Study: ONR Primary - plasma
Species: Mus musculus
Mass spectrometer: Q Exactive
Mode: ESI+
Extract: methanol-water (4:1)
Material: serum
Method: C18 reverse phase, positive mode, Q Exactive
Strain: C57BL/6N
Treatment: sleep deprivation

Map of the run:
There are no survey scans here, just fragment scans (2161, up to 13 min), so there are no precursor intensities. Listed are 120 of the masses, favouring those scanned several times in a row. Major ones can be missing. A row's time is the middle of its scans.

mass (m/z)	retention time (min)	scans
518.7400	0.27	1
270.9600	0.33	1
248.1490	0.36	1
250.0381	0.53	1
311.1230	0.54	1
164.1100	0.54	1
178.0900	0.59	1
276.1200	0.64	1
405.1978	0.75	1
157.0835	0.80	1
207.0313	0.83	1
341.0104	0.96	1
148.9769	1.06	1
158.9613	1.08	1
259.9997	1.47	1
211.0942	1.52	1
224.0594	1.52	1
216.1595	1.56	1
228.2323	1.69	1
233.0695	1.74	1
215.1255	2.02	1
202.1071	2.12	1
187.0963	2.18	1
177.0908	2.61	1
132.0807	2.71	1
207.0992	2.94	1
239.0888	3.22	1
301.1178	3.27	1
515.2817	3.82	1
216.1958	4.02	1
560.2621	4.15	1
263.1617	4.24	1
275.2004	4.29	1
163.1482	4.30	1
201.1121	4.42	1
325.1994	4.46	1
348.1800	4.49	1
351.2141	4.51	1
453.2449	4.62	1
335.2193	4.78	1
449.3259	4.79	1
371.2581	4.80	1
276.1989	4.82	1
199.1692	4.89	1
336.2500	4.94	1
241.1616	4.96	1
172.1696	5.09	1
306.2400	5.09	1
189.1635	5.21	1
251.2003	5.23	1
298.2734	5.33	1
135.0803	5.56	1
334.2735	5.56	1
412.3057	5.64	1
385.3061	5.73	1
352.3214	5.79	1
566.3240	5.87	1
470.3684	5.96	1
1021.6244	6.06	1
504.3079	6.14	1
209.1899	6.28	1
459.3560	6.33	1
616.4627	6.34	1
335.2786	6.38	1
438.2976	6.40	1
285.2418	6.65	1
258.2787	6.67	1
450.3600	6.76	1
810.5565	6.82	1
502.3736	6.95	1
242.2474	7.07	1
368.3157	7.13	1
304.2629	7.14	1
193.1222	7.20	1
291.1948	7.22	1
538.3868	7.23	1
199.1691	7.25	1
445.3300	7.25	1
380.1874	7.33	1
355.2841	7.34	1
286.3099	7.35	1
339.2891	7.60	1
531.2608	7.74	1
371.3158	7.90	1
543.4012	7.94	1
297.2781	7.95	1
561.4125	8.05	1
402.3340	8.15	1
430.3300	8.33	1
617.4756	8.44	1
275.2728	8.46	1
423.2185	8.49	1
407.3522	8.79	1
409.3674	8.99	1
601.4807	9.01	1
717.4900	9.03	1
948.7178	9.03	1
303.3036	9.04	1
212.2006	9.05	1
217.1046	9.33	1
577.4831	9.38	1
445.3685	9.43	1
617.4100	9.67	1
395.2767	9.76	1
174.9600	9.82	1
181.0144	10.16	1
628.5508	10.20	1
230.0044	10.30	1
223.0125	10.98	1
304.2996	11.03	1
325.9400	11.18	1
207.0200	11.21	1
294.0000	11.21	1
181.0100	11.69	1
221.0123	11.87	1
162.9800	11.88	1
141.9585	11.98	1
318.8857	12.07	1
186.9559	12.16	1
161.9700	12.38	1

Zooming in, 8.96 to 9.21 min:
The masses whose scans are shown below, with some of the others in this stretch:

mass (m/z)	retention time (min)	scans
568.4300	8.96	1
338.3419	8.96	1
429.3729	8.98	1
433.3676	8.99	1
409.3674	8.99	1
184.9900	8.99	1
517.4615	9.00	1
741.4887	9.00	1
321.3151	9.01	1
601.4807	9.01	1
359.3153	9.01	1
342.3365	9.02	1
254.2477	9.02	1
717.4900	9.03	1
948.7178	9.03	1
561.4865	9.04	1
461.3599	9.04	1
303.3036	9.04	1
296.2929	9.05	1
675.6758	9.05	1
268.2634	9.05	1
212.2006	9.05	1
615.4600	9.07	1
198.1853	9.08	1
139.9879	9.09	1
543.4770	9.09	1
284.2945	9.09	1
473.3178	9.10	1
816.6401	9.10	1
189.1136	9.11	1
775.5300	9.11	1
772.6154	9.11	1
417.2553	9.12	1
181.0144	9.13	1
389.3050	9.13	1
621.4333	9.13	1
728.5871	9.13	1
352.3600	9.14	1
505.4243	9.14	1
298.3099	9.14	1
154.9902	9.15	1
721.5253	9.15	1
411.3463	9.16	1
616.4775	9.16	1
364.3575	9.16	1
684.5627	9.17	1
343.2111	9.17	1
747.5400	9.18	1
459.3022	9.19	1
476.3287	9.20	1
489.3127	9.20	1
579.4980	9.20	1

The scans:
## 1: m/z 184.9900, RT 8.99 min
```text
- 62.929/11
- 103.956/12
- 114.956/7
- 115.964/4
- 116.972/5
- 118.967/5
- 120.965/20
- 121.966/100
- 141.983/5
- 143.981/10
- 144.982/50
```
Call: Reads as inorganic or metal-containing ion. Confidence 0.80.

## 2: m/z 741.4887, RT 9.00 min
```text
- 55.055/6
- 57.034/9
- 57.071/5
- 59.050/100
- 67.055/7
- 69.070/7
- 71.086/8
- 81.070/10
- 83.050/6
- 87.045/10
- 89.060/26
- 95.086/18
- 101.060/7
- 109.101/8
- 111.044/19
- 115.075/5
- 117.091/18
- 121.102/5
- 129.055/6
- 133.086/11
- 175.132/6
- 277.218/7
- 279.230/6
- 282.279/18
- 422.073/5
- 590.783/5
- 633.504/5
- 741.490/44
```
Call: Low-mass fragments fit 133.086 C6H13O3+, 129.055 C6H9O3+, 121.102 C9H13+, 117.091 C6H13O2+, 115.075 C6H11O2+, 111.044 C6H7O2+, 109.101 C8H13+, 101.060 C5H9O2+, 95.086 C7H11+, 89.060 C4H9O2+, 87.045 C4H7O2+, 83.050 C5H7O+, 81.070 C6H9+, 71.086 C5H11+, 69.070 C5H9+, 67.055 C5H7+, 59.050 C3H7O+, 57.034 C3H5O+, 55.055 C4H7+. Formula candidates: C39H69N2O11+, score 0.32. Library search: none.

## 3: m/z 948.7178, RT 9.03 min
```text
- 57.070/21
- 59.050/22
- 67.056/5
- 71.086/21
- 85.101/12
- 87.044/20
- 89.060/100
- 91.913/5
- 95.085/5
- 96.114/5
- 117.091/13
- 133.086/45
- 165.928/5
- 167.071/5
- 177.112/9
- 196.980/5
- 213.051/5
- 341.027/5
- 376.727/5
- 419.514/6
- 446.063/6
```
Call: Likely formula C48H98O16 ([M+NH4]+, ion C48H102NO16+). Confidence 0.77.
Ranked candidates for C48H98O16 [M+NH4]+: CCCCCCCCCCCCCCCCCCOCCOCCOCCOCCOCCOCCOCCOCCOCCOCCOCCOCCOCCOCCOCCO, p=0.48; none of these, p=0.52
Peaks: 177.112 = C8H17O4+; 167.071 = C9H11O3+; 133.086 = C6H13O3+; 117.091 = C6H13O2+; 95.085 = C7H11+; 89.060 = C4H9O2+; 87.044 = C4H7O2+; 85.101 = C6H13+; 71.086 = C5H11+; 59.050 = C3H7O+; 57.070 = C4H9+

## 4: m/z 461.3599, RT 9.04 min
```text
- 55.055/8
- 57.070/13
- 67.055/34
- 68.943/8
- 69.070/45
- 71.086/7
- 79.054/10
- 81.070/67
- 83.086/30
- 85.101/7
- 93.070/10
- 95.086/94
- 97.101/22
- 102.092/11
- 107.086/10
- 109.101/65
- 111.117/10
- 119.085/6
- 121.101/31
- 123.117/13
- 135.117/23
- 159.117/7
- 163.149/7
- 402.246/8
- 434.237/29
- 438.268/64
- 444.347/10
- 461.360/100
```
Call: Best ion formula, uncertain: C27H50NaO4+. Confidence 0.50.
Peaks: 461.360 = C27H50NaO4+ precursor; 163.149 = C12H19+; 159.117 = C12H15+; 135.117 = C10H15+; 123.117 = C9H15+; 121.101 = C9H13+; 119.085 = C9H11+; 111.117 = C8H15+; 109.101 = C8H13+; 107.086 = C8H11+; 97.101 = C7H13+; 95.086 = C7H11+; 93.070 = C7H9+; 85.101 = C6H13+; 83.086 = C6H11+; 81.070 = C6H9+; 79.054 = C6H7+; 71.086 = C5H11+; 69.070 = C5H9+; 67.055 = C5H7+; 57.070 = C4H9+; 55.055 = C4H7+

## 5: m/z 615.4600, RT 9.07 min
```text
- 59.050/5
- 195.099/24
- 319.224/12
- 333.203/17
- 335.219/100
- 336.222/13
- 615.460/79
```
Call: Best ion formula, uncertain: C36H64NaO6+. This scan alone may not settle the call. Confidence 0.78.
Peaks: 615.460 = C36H64NaO6+ precursor; 335.219 = C18H32NaO4+; 333.203 = C18H30NaO4+; 319.224 = C18H32NaO3+; 195.099 = C9H16NaO3+; 59.050 = C3H7O+

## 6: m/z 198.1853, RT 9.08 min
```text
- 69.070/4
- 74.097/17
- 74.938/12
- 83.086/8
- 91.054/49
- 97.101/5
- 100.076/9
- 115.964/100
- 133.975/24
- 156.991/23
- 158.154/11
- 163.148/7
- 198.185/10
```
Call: Ion formula C12H24NO+; adduct and structure open. Much of the strong signal is not assigned to this ion.

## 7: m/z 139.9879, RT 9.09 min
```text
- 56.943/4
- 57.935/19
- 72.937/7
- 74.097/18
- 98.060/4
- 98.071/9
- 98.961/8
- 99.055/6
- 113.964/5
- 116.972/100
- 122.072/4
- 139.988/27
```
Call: Probably not a sample metabolite as such: nickel adduct ion, NiC4H6N2+. Confidence 0.60.

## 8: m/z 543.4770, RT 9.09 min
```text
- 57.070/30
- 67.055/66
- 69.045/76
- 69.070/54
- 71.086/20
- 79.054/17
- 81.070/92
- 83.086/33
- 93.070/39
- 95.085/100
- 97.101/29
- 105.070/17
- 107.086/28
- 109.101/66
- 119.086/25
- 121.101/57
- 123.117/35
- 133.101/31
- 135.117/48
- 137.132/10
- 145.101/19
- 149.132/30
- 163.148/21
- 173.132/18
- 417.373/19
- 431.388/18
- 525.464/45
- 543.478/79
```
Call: Ion formula C36H63O3+; adduct and structure open. Confidence 0.97.
Ranked candidates: CCCCCC=CCC=CCCCCCCCC(=O)OC(=O)CCCCCCCC=CCC=CCCCCC as [M+H]+, p=0.06; CCCCCCC1C=CC(CCCCCCCC(=O)O)C(C=CCCCCCCCC(=O)O)C1CCCCCC as [M+H-H2O]+, p=0.04; none of these, p=0.90
Peaks: 543.478 = C36H63O3+ precursor; 431.388 = C29H51O2+; 417.373 = C28H49O2+; 173.132 = C13H17+; 163.148 = C12H19+; 149.132 = C11H17+; 145.101 = C11H13+; 137.132 = C10H17+; 135.117 = C10H15+; 133.101 = C10H13+; 123.117 = C9H15+; 121.101 = C9H13+; 119.086 = C9H11+; 109.101 = C8H13+; 107.086 = C8H11+; 105.070 = C8H9+; 97.101 = C7H13+; 95.085 = C7H11+; 93.070 = C7H9+; 83.086 = C6H11+; 81.070 = C6H9+; 79.054 = C6H7+; 71.086 = C5H11+; 69.070 = C5H9+; 67.055 = C5H7+; 57.070 = C4H9+

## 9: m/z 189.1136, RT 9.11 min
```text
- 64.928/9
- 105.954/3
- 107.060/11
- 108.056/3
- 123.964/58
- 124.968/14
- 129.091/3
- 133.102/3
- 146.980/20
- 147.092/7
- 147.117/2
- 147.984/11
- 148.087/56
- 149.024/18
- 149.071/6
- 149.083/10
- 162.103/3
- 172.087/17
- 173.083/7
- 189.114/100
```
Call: Ion formula C10H13N4+; adduct and structure open. This scan alone may not settle the call.

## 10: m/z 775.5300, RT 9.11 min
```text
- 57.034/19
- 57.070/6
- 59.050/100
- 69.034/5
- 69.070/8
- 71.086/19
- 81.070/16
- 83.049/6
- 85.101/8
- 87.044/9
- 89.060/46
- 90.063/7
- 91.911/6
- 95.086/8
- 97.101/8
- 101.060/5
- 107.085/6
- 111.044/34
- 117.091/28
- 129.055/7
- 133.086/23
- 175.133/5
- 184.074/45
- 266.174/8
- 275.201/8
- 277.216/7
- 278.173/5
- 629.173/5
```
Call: Low-mass fragments fit 133.086 C6H13O3+, 129.055 C6H9O3+, 117.091 C6H13O2+, 111.044 C6H7O2+, 107.085 C8H11+, 101.060 C5H9O2+, 97.101 C7H13+, 95.086 C7H11+, 89.060 C4H9O2+, 87.044 C4H7O2+, 85.101 C6H13+, 83.049 C5H7O+, 81.070 C6H9+, 71.086 C5H11+, 69.070 C5H9+, 59.050 C3H7O+, 57.070 C4H9+, 57.034 C3H5O+. No confident formula. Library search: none.

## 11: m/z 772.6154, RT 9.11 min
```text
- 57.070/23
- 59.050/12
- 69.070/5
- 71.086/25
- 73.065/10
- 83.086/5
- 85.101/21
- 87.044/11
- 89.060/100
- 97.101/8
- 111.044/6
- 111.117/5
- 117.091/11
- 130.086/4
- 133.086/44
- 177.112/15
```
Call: [M+NH4]+ of C40H82O12; a weak lead is CCCCCCCCCCCCCCCCCCOCCOCCOCCOCCOCCOCCOCCOCCOCCOCCOCCO or something close to it. Confidence 0.58.
Peaks: 177.112 = C8H17O4+; 133.086 = C6H13O3+; 117.091 = C6H13O2+; 111.117 = C8H15+; 111.044 = C6H7O2+; 97.101 = C7H13+; 89.060 = C4H9O2+; 87.044 = C4H7O2+; 85.101 = C6H13+; 83.086 = C6H11+; 73.065 = C4H9O+; 71.086 = C5H11+; 69.070 = C5H9+; 59.050 = C3H7O+; 57.070 = C4H9+

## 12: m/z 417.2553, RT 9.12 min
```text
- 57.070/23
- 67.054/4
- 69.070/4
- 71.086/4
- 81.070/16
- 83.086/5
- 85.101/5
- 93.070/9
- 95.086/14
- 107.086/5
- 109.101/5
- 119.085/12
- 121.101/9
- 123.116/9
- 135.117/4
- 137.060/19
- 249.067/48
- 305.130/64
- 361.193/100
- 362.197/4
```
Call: Likely formula C25H37O3P ([M+H]+, ion C25H38O3P+). Confidence 0.86.
Ranked candidates for C25H37O3P [M+H]+: CC(C)(C)c1ccc(OP(C)(=O)Oc2ccc(C(C)(C)C)cc2C(C)(C)C)cc1 (in silico), p=0.08; Cc1ccc(OP(O)Oc2ccc(C(C)(C)C)cc2C(C)(C)C)c(C(C)(C)C)c1, p=0.05; Cc1cc(C(C)(C)C)ccc1OP(O)Oc1ccc(C(C)(C)C)cc1C(C)(C)C, p=0.04; none of these, p=0.83
Peaks: 361.193 = C21H30O3P+ loss of C4H8; 305.130 = C17H22O3P+; 249.067 = C13H14O3P+; 135.117 = C10H15+; 123.116 = C9H15+; 121.101 = C9H13+; 119.085 = C9H11+; 109.101 = C8H13+; 107.086 = C8H11+; 95.086 = C7H11+; 93.070 = C7H9+; 85.101 = C6H13+; 83.086 = C6H11+; 81.070 = C6H9+; 71.086 = C5H11+; 69.070 = C5H9+; 67.054 = C5H7+; 57.070 = C4H9+

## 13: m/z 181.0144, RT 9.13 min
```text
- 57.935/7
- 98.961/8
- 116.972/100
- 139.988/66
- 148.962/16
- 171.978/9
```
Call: Reads as inorganic or metal-containing ion. Confidence 0.80.

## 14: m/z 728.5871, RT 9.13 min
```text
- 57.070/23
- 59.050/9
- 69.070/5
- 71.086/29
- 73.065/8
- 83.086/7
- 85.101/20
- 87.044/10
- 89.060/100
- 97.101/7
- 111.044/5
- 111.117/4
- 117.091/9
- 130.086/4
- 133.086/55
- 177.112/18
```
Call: [M+NH4]+ of C38H78O11; a weak lead is CCCCCCCCCCCCCCCCCCOCCOCCOCCOCCOCCOCCOCCOCCOCCOCCO or something close to it. Confidence 0.69.
Peaks: 117.091 = C6H13O2+; 111.117 = C8H15+; 111.044 = C6H7O2+; 97.101 = C7H13+; 87.044 = C4H7O2+; 85.101 = C6H13+; 83.086 = C6H11+; 73.065 = C4H9O+; 71.086 = C5H11+; 69.070 = C5H9+; 59.050 = C3H7O+; 57.070 = C4H9+

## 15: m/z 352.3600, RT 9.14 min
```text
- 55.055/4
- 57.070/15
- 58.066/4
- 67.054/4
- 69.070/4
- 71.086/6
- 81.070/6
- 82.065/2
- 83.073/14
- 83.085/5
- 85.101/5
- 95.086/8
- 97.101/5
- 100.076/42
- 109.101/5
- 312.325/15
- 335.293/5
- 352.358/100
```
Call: Low-mass fragments fit 109.101 C8H13+, 100.076 C5H10NO+, 97.101 C7H13+, 95.086 C7H11+, 85.101 C6H13+, 83.085 C6H11+, 81.070 C6H9+, 71.086 C5H11+, 69.070 C5H9+, 67.054 C5H7+, 58.066 C3H8N+, 57.070 C4H9+, 55.055 C4H7+. No confident formula. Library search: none.

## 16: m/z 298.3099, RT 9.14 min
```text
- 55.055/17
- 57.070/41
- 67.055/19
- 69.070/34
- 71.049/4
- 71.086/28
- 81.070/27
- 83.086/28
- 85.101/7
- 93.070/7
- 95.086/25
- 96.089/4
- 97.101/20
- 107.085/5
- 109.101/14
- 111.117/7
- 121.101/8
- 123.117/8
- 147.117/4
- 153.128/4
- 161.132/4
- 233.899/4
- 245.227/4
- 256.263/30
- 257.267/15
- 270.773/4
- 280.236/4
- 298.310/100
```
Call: Likely formula C19H39NO ([M+H]+, ion C19H40NO+). Confidence 0.80.
Peaks: 298.310 = C19H40NO+ precursor; 256.263 = C16H34NO+ loss of C3H6; 153.128 = C10H17O+; 123.117 = C9H15+; 121.101 = C9H13+; 111.117 = C8H15+; 109.101 = C8H13+; 107.085 = C8H11+; 97.101 = C7H13+; 95.086 = C7H11+; 93.070 = C7H9+; 85.101 = C6H13+; 83.086 = C6H11+; 81.070 = C6H9+; 71.086 = C5H11+; 71.049 = C4H7O+; 69.070 = C5H9+; 67.055 = C5H7+; 57.070 = C4H9+; 55.055 = C4H7+

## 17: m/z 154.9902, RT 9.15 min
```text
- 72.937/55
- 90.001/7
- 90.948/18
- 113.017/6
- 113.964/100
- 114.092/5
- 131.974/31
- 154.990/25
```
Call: Reads as inorganic or metal-containing ion. Confidence 0.80.

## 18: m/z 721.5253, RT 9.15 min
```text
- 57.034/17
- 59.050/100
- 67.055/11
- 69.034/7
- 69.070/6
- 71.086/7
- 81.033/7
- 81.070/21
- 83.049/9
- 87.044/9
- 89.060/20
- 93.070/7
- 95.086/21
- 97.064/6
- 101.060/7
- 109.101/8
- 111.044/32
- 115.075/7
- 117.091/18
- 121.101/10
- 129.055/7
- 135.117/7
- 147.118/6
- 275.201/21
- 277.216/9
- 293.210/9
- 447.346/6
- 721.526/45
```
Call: Formula candidates: C42H73O9+, score 0.79. Top candidate: [M+H]+ of C42H72O9. Under C42H73O9+: peaks explained: 447.346 C28H47O4+, 293.210 C18H29O3+, 277.216 C18H29O2+, 275.201 C18H27O2+, 135.117 C10H15+, 129.055 C6H9O3+, 121.101 C9H13+, 117.091 C6H13O2+, 115.075 C6H11O2+, 111.044 C6H7O2+, 109.101 C8H13+, 101.060 C5H9O2+, 97.064 C6H9O+, 95.086 C7H11+, 93.070 C7H9+, 87.044 C4H7O2+, 83.049 C5H7O+, 81.070 C6H9+, 81.033 C5H5O+, 71.086 C5H11+, 69.070 C5H9+, 69.034 C4H5O+, 67.055 C5H7+, 59.050 C3H7O+, 57.034 C3H5O+. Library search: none.

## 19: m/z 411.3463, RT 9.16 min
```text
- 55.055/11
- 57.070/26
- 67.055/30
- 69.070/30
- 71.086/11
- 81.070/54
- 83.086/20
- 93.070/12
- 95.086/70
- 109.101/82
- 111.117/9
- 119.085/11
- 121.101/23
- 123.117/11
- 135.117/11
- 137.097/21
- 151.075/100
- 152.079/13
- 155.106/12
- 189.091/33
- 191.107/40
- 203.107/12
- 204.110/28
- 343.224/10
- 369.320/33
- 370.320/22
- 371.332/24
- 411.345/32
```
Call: Likely formula C25H46O4 ([M+H]+, ion C25H47O4+). This scan alone may not settle the call. Confidence 0.84.
Peaks: 411.345 = C25H47O4+ precursor; 191.107 = C12H15O2+; 155.106 = C9H15O2+; 151.075 = C9H11O2+; 137.097 = C9H13O+; 135.117 = C10H15+; 123.117 = C9H15+; 121.101 = C9H13+; 119.085 = C9H11+; 111.117 = C8H15+; 109.101 = C8H13+; 95.086 = C7H11+; 93.070 = C7H9+; 83.086 = C6H11+; 81.070 = C6H9+; 71.086 = C5H11+; 69.070 = C5H9+; 67.055 = C5H7+; 57.070 = C4H9+; 55.055 = C4H7+

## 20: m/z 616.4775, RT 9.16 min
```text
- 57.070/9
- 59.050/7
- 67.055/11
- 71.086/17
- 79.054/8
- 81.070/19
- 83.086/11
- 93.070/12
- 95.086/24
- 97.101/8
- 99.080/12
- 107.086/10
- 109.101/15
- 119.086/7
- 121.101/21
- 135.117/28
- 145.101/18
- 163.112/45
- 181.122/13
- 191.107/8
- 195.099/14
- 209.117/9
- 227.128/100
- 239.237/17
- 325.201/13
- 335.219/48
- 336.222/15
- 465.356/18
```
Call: Best ion formula, uncertain: C34H66NO8+.
Peaks: 325.201 = C18H29O5+; 239.237 = C16H31O+; 227.128 = C12H19O4+; 209.117 = C12H17O3+; 191.107 = C12H15O2+; 181.122 = C11H17O2+; 163.112 = C11H15O+; 145.101 = C11H13+; 135.117 = C10H15+; 121.101 = C9H13+; 119.086 = C9H11+; 109.101 = C8H13+; 107.086 = C8H11+; 99.080 = C6H11O+; 97.101 = C7H13+; 95.086 = C7H11+; 93.070 = C7H9+; 83.086 = C6H11+; 81.070 = C6H9+; 79.054 = C6H7+; 71.086 = C5H11+; 67.055 = C5H7+; 59.050 = C3H7O+; 57.070 = C4H9+

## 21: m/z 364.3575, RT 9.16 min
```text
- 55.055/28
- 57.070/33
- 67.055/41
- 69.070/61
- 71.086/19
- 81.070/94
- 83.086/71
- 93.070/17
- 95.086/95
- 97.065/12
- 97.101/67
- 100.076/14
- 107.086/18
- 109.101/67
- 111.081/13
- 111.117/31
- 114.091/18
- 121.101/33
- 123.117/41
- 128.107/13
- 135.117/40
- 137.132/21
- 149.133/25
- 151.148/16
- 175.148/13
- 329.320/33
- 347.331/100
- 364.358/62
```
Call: Likely formula C24H45NO ([M+H]+, ion C24H46NO+). Confidence 0.82.
Peaks: 364.358 = C24H46NO+ precursor; 347.331 = C24H43O+ loss of NH3; 329.320 = C24H41+ loss of H2O + NH3; 175.148 = C13H19+; 151.148 = C11H19+; 149.133 = C11H17+; 137.132 = C10H17+; 135.117 = C10H15+; 128.107 = C7H14NO+; 123.117 = C9H15+; 121.101 = C9H13+; 114.091 = C6H12NO+; 111.117 = C8H15+; 111.081 = C7H11O+; 109.101 = C8H13+; 107.086 = C8H11+; 100.076 = C5H10NO+; 97.101 = C7H13+; 97.065 = C6H9O+; 95.086 = C7H11+; 93.070 = C7H9+; 83.086 = C6H11+; 81.070 = C6H9+; 71.086 = C5H11+; 69.070 = C5H9+; 67.055 = C5H7+; 57.070 = C4H9+; 55.055 = C4H7+

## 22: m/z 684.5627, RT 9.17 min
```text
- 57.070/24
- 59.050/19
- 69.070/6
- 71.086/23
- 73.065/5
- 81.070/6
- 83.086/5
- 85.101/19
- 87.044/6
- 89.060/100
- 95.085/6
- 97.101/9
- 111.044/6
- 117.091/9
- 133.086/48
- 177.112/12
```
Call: [M+NH4]+ of C36H74O10; a weak lead is CCCCCCCCCCCCCCCCCCOCCOCCOCCOCCOCCOCCOCCOCCOCCO or something close to it. Confidence 0.54.
Peaks: 117.091 = C6H13O2+; 111.044 = C6H7O2+; 97.101 = C7H13+; 95.085 = C7H11+; 87.044 = C4H7O2+; 85.101 = C6H13+; 83.086 = C6H11+; 81.070 = C6H9+; 73.065 = C4H9O+; 71.086 = C5H11+; 69.070 = C5H9+; 59.050 = C3H7O+; 57.070 = C4H9+

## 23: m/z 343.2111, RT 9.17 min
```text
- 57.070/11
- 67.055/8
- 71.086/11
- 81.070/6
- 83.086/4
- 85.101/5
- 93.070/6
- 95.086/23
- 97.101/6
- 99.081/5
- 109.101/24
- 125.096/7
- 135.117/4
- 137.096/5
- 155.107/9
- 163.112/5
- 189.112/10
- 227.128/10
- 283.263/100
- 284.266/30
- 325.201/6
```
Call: Ion formula C18H31O6+; adduct and structure open. Much of the strong signal is not assigned to this ion.

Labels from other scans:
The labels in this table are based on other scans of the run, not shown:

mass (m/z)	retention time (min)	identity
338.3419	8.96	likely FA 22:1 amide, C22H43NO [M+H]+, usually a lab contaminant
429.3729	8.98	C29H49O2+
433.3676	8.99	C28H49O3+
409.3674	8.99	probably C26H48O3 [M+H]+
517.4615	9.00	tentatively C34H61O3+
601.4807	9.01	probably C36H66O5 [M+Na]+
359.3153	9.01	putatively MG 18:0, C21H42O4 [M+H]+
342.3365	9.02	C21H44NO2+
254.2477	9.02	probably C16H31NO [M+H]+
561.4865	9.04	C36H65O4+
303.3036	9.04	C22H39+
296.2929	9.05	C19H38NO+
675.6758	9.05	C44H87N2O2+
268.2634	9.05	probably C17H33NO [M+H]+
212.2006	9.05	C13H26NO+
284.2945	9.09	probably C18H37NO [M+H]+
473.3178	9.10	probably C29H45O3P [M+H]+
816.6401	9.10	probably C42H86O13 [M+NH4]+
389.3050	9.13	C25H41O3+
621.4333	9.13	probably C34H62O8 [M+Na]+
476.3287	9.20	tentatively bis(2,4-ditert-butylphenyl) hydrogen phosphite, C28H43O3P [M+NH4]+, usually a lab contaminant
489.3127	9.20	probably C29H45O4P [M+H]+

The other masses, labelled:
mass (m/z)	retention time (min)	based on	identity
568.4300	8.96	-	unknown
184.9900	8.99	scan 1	probably an inorganic or metal-containing ion
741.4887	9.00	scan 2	unknown
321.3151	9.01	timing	probably [M+H-NH3]+ of the molecule that gives 338.3419 (likely FA 22:1 amide), usually a lab contaminant
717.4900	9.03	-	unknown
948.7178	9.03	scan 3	probably C48H98O16 [M+NH4]+
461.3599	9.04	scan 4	tentatively C27H50NaO4+
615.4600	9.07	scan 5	tentatively C36H64NaO6+
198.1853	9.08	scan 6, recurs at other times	probably C12H24NO+ (the spectrum may be mixed) (perhaps background, or a peak's tail)
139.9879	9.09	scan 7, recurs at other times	probably a nickel adduct ion (perhaps background, or a peak's tail)
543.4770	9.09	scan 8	C36H63O3+
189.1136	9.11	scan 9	probably C10H13N4+
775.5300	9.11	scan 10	unknown
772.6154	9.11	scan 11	tentatively CCCCCCCCCCCCCCCCCCOCCOCCOCCOCCOCCOCCOCCOCCOCCOCCOCCO or an isomer, C40H82O12 [M+NH4]+, usually a lab contaminant
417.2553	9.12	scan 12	probably C25H37O3P [M+H]+
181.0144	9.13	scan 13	probably an inorganic or metal-containing ion
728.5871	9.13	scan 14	tentatively CCCCCCCCCCCCCCCCCCOCCOCCOCCOCCOCCOCCOCCOCCOCCOCCO or an isomer, C38H78O11 [M+NH4]+, usually a lab contaminant
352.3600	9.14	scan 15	unknown
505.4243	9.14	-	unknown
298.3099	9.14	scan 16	probably C19H39NO [M+H]+
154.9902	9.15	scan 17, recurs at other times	probably an inorganic or metal-containing ion (perhaps background, or a peak's tail)
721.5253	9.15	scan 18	unknown
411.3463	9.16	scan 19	probably C25H46O4 [M+H]+
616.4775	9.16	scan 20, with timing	probably [M+NH4]+ of the molecule that gives 621.4333 (C34H62O8)
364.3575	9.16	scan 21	probably C24H45NO [M+H]+
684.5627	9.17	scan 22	tentatively CCCCCCCCCCCCCCCCCCOCCOCCOCCOCCOCCOCCOCCOCCOCCO or an isomer, C36H74O10 [M+NH4]+, usually a lab contaminant
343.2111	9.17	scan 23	probably C18H31O6+ (the spectrum may be mixed)
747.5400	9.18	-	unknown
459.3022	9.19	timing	probably [M+H]+ of the molecule that gives 476.3287 (C28H43O3P), usually a lab contaminant
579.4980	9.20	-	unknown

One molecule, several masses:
- At 8.96 min, 2 masses probably come from one molecule, likely FA 22:1 amide (C22H43NO), usually a lab contaminant: 338.3419 [M+H]+ and 321.3151 [M+H-NH3]+.
- At 9.13 min, 2 masses probably come from one molecule, C34H62O8: 621.4333 [M+Na]+ and 616.4775 [M+NH4]+.
- At 9.20 min, 2 masses probably come from one molecule, tentatively bis(2,4-ditert-butylphenyl) hydrogen phosphite (C28H43O3P), usually a lab contaminant: 476.3287 [M+NH4]+ and 459.3022 [M+H]+.